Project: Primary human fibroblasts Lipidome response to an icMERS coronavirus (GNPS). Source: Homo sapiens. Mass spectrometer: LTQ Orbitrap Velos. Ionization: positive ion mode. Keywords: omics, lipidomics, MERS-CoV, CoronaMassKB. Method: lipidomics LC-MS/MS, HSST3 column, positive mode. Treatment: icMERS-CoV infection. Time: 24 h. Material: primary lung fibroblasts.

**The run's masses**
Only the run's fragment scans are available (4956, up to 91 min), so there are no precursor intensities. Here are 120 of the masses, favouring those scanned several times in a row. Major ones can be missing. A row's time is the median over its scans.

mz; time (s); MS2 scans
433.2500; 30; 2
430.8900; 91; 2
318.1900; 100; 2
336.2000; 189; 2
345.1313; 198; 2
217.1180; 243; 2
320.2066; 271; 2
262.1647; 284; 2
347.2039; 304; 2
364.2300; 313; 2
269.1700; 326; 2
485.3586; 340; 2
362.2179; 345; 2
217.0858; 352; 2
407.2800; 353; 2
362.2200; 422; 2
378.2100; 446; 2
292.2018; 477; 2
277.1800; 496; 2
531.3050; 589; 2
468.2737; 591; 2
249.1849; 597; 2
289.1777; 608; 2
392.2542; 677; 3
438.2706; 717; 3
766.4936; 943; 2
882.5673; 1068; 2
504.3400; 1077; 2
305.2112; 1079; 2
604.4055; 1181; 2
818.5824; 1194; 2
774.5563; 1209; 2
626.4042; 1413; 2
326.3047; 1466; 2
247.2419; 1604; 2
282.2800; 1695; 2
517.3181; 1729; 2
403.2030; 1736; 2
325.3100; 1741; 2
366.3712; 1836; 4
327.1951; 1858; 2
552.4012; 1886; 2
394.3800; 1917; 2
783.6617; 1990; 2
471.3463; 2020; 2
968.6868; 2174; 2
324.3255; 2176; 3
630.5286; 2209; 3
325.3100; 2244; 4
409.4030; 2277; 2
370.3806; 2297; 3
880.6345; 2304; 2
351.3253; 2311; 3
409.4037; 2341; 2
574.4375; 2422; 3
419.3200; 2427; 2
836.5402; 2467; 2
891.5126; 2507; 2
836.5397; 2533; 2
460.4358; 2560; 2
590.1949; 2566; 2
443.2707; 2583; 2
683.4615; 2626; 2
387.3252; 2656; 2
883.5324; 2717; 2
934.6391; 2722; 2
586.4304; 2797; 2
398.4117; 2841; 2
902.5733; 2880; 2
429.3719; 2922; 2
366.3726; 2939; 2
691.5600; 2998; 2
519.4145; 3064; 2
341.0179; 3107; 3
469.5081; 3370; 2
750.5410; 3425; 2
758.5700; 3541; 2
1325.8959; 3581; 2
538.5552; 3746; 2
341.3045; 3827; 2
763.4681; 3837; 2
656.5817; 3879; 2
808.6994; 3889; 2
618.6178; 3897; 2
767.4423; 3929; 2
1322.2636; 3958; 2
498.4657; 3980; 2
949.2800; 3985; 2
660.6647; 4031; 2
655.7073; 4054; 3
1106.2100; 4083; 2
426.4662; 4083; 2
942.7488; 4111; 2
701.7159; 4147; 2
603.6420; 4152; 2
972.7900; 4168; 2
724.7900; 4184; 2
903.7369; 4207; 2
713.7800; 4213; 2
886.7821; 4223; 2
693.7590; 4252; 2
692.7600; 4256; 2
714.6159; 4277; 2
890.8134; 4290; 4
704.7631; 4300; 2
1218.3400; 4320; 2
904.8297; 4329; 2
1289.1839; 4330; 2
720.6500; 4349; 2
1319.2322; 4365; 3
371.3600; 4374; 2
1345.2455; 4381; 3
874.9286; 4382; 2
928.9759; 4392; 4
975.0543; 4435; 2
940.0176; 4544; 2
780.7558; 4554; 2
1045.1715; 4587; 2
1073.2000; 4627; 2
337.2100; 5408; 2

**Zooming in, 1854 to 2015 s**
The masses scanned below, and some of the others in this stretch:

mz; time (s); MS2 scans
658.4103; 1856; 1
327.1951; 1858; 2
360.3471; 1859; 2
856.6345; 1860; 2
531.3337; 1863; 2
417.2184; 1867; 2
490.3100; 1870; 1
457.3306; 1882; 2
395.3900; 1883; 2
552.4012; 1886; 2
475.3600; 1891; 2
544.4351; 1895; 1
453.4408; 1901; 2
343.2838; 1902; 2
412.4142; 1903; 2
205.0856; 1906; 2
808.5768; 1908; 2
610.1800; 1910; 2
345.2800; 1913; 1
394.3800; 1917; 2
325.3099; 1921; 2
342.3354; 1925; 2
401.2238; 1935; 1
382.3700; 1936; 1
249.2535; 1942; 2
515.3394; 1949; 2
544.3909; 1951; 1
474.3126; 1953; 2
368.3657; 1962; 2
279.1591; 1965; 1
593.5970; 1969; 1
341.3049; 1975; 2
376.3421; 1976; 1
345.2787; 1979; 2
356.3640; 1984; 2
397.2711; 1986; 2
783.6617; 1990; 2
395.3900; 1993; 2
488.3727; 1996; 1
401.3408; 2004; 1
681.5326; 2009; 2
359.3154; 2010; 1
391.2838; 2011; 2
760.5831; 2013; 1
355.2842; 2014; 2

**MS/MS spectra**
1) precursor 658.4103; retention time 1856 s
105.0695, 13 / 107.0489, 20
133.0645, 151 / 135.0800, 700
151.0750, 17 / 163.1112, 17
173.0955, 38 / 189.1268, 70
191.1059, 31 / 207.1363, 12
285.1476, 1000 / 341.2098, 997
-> Likely formula C41H52O6 ([M+NH4]+, ion C41H56NO6+). (p = 0.87).
Chance of each structure for C41H52O6 [M+NH4]+: CC(C)(C)c1ccc(OCC(O)COc2ccc(C(C)(C)c3ccc(OCC(O)COc4ccc(C(C)(C)C)cc4)cc3)cc2)cc1 (in silico) (22%); something else (78%)
Annotated peaks: 341.2098 C22H29O3+; 285.1476 C18H21O3+; 189.1268 C13H17O+; 135.0800 C9H11O+; 133.0645 C9H9O+

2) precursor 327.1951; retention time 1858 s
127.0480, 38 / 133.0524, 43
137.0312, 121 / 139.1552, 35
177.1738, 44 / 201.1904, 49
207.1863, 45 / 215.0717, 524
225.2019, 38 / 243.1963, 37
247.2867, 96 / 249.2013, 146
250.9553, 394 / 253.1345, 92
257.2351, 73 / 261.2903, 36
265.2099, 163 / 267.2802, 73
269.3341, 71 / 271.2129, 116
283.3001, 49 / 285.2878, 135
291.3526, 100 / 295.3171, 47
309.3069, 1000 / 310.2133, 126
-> The ion is C21H27O3+. A better scan would help confirm this.

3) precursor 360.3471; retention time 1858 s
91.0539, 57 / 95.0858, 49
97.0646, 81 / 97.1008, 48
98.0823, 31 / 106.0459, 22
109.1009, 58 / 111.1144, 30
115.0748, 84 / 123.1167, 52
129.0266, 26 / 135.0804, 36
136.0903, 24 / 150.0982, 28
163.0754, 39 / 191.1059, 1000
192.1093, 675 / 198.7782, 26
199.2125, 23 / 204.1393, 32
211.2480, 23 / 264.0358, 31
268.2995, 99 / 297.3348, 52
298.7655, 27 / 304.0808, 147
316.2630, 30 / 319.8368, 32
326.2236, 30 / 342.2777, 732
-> Fragments with one fitting formula: 123.1167 C9H15+, 109.1009 C8H13+, 91.0539 C7H7+.

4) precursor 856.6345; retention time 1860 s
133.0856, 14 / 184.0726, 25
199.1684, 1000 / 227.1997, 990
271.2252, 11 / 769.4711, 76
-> Likely formula C44H86O14 ([M+NH4]+, ion C44H90NO14+). (p = 0.75).
Chance of each structure for C44H86O14 [M+NH4]+: CCCCCCCCCCCC(=O)OCCOCCOCCOCCOCCOCCOCCOCCOCCOCCOCCOC(=O)CCCCCCCCC (45%); something else (55%)
Annotated peaks: 227.1997 C14H27O2+; 199.1684 C12H23O2+

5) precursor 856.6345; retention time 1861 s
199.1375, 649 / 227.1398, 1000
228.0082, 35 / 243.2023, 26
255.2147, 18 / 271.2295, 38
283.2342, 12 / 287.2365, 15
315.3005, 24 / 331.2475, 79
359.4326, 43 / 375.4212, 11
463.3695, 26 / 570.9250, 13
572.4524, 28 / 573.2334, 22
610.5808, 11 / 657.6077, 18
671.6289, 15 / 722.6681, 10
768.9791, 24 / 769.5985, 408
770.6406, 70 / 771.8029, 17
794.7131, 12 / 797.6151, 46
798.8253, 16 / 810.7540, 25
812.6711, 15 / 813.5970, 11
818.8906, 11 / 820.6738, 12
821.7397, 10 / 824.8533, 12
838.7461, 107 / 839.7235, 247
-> Best ion formula, uncertain: C44H90NO14+. A better scan would help confirm this. Some main peaks are unassigned, so the spectrum may be mixed.

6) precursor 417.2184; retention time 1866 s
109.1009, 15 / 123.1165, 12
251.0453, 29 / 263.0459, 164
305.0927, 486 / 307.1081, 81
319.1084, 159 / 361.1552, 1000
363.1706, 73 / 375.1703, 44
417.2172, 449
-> Neutral losses: C4H8 to 361.1552. Formula candidates: C24H34O4P+ 0.33.

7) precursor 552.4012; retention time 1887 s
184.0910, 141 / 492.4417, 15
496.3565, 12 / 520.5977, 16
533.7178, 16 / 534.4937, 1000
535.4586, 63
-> Best ion formula, uncertain: C28H59NO7P+. Some main peaks are unassigned, so the spectrum may be mixed.

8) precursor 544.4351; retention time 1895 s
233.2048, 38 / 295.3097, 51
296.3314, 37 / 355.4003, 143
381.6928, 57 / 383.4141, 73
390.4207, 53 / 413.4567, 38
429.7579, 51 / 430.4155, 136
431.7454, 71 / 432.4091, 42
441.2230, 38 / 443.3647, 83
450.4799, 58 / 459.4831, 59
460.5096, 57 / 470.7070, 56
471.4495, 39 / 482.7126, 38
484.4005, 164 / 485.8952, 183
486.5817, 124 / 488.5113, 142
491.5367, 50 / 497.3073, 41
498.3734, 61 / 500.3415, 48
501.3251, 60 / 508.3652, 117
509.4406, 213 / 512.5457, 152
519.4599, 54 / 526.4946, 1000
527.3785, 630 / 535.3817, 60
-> Best ion formula, uncertain: C34H58NO4+. A better scan would help confirm this.

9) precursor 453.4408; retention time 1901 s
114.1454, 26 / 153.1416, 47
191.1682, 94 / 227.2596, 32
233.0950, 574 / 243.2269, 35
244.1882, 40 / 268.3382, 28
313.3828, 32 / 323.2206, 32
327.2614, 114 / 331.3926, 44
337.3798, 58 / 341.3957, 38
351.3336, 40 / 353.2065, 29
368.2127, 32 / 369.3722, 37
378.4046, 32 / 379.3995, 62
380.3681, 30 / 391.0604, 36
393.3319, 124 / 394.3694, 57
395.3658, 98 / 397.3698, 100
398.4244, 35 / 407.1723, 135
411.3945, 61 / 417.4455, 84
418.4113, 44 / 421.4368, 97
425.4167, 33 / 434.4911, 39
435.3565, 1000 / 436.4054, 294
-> Best ion formula, uncertain: C28H57N2O2+. This ion alone may not settle the call.

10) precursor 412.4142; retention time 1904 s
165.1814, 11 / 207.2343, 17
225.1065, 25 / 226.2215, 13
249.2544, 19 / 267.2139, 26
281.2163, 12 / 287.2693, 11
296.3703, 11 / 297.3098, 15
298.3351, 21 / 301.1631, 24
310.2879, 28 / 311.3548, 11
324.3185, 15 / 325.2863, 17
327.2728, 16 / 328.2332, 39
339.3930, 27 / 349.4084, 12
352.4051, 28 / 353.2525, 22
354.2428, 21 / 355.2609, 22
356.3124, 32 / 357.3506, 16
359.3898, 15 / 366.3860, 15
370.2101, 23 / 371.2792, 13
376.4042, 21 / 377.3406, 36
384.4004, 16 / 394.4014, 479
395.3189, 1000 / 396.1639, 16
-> Best ion formula, uncertain: C26H54NO2+. Some main peaks are unassigned, so the spectrum may be mixed.

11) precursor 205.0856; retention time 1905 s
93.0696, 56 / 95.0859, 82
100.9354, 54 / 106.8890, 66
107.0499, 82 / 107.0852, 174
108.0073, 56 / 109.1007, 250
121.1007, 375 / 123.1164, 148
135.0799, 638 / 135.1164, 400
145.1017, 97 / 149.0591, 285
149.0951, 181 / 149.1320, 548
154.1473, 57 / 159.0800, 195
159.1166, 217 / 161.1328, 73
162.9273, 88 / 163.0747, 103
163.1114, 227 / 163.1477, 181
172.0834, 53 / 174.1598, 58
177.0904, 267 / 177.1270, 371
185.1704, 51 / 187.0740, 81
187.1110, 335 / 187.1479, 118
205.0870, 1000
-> The ion is C12H13O3+.

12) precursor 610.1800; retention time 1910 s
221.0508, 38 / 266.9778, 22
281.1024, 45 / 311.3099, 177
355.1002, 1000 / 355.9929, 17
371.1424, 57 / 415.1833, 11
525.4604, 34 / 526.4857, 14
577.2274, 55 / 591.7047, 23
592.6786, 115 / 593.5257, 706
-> Likely siloxane background ion. A better scan would help confirm this. (p = 0.93)

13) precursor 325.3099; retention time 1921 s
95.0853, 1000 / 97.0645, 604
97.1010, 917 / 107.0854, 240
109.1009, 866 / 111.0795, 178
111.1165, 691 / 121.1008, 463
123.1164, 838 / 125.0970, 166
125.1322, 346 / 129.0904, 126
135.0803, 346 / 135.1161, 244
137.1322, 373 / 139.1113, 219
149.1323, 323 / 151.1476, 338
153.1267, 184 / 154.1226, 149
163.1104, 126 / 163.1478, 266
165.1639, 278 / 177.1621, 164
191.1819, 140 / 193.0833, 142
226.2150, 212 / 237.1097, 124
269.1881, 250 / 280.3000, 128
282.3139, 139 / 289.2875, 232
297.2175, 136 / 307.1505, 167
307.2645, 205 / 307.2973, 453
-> Likely formula C21H40O2 ([M+H]+, ion C21H41O2+). (p = 0.89).
Annotated peaks: 307.2973 C21H39O+; 289.2875 C21H37+; 165.1639 C12H21+; 163.1478 C12H19+; 153.1267 C10H17O+; 151.1476 C11H19+; 149.1323 C11H17+; 139.1113 C9H15O+; 137.1322 C10H17+; 135.1161 C10H15+; 129.0904 C7H13O2+; 125.1322 C9H17+; 123.1164 C9H15+; 121.1008 C9H13+; 111.1165 C8H15+; 111.0795 C7H11O+; 109.1009 C8H13+; 107.0854 C8H11+; 97.1010 C7H13+; 97.0645 C6H9O+; 95.0853 C7H11+

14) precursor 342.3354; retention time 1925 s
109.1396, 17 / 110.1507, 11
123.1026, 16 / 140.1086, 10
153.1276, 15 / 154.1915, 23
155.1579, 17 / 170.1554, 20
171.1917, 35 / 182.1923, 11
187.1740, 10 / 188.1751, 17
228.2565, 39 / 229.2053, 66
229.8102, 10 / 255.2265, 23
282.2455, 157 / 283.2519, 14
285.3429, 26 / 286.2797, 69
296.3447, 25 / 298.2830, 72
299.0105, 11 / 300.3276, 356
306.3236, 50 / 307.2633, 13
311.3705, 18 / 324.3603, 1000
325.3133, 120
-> Best ion formula, uncertain: C21H44NO2+.

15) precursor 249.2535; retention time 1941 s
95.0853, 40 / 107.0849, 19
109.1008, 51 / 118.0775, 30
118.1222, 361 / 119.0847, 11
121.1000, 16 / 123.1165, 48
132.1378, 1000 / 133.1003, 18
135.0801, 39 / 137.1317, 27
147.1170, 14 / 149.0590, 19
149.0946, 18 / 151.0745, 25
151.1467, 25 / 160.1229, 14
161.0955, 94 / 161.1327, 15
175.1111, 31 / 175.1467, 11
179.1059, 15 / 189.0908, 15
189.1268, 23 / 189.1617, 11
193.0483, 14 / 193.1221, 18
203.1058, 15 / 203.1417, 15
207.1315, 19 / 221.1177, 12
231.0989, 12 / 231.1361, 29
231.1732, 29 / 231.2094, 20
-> Fragments with one fitting formula: 132.1378 C7H18NO+, 118.1222 C6H16NO+.

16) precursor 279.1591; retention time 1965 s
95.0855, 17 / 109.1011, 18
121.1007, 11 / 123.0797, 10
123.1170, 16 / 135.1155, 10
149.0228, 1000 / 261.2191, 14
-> Tentatively Dibutyl phthalate, CCCCOC(=O)c1ccccc1C(=O)OCCCC or a related isomer (C16H22O4, [M+H]+). (p = 0.52).
Annotated peaks: 149.0228 C8H5O3+

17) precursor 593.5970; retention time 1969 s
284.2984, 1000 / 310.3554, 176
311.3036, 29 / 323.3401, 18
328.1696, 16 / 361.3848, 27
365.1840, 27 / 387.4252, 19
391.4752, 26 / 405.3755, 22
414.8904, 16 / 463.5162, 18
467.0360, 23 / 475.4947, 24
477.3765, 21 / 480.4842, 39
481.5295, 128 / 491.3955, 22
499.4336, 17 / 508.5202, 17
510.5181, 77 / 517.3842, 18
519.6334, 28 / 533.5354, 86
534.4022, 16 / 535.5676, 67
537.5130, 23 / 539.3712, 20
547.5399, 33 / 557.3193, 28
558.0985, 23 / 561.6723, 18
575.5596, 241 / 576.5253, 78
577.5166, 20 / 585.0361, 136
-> Best ion formula, uncertain: C38H77N2O2+. A better scan would help confirm this. Some main peaks are unassigned, so the spectrum may be mixed.

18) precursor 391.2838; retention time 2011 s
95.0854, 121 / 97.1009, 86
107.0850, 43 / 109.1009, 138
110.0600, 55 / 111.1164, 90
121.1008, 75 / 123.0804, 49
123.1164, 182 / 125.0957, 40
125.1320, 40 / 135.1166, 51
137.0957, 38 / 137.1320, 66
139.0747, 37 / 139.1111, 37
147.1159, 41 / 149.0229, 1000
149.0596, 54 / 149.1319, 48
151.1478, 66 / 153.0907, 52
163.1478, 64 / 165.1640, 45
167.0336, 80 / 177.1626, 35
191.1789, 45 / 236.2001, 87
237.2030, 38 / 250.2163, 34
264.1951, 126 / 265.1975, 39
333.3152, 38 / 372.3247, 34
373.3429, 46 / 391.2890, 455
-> Likely formula C24H38O4 ([M+H]+, ion C24H39O4+). (p = 0.92).
Annotated peaks: 191.1789 C14H23+; 167.0336 C8H7O4+; 165.1640 C12H21+; 163.1478 C12H19+; 153.0907 C9H13O2+; 151.1478 C11H19+; 149.1319 C11H17+; 149.0596 C9H9O2+; 149.0229 C8H5O3+; 147.1159 C11H15+; 137.1320 C10H17+; 135.1166 C10H15+; 125.0957 C8H13O+; 123.1164 C9H15+; 123.0804 C8H11O+; 121.1008 C9H13+; 111.1164 C8H15+; 109.1009 C8H13+; 107.0850 C8H11+; 97.1009 C7H13+; 95.0854 C7H11+

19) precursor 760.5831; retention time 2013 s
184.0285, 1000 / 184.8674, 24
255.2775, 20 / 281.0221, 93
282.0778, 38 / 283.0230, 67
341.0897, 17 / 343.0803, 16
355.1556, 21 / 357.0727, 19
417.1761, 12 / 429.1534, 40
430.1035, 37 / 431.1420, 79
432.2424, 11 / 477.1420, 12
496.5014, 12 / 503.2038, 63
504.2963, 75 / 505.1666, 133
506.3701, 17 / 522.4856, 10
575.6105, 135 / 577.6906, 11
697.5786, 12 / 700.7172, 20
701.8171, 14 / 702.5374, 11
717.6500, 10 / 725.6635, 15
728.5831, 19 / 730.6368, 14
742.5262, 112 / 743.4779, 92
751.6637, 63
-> The ion is C42H83NO8P+. (p = 0.92). Likely class: Glycerophospholipids.
Annotated peaks: 575.6105 C40H79O+; 184.0285 C8H9O3P+•

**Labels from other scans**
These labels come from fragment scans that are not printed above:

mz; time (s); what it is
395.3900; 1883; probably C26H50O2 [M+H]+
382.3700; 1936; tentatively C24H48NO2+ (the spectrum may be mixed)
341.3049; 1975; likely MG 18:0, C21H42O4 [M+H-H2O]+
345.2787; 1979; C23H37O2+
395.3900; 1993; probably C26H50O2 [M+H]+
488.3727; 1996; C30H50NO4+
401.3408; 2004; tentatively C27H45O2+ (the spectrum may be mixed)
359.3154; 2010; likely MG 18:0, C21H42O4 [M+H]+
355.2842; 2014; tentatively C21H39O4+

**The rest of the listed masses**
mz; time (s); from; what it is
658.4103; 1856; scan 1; probably C41H52O6 [M+NH4]+
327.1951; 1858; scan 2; probably C21H27O3+
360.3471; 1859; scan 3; not assigned
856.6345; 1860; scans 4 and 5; probably C44H86O14 [M+NH4]+
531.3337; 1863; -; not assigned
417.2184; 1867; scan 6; not assigned
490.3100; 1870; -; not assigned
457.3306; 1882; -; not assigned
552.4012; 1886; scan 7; tentatively C28H59NO7P+ (the spectrum may be mixed)
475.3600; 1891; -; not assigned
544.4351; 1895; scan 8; tentatively C34H58NO4+
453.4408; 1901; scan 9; tentatively C28H57N2O2+
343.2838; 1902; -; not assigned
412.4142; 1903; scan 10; tentatively C26H54NO2+ (the spectrum may be mixed)
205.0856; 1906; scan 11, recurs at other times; probably C12H13O3+ (perhaps background, or a peak's tail)
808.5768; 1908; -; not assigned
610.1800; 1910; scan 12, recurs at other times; probably a siloxane background ion (perhaps background, or a peak's tail)
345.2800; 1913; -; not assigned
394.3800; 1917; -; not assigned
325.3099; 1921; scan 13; probably C21H40O2 [M+H]+
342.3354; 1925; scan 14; tentatively C21H44NO2+
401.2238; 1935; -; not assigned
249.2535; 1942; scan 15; not assigned
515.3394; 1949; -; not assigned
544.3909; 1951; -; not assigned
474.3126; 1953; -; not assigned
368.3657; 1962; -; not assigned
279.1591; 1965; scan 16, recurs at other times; tentatively Dibutyl phthalate or an isomer, C16H22O4 [M+H]+, usually a lab contaminant (perhaps background, or a peak's tail)
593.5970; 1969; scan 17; tentatively C38H77N2O2+ (the spectrum may be mixed)
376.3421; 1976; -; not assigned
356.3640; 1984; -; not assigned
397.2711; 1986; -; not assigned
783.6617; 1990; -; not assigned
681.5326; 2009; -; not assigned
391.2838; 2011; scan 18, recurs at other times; probably C24H38O4 [M+H]+ (perhaps background, or a peak's tail)
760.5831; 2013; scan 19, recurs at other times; C42H83NO8P+ (perhaps background, or a peak's tail)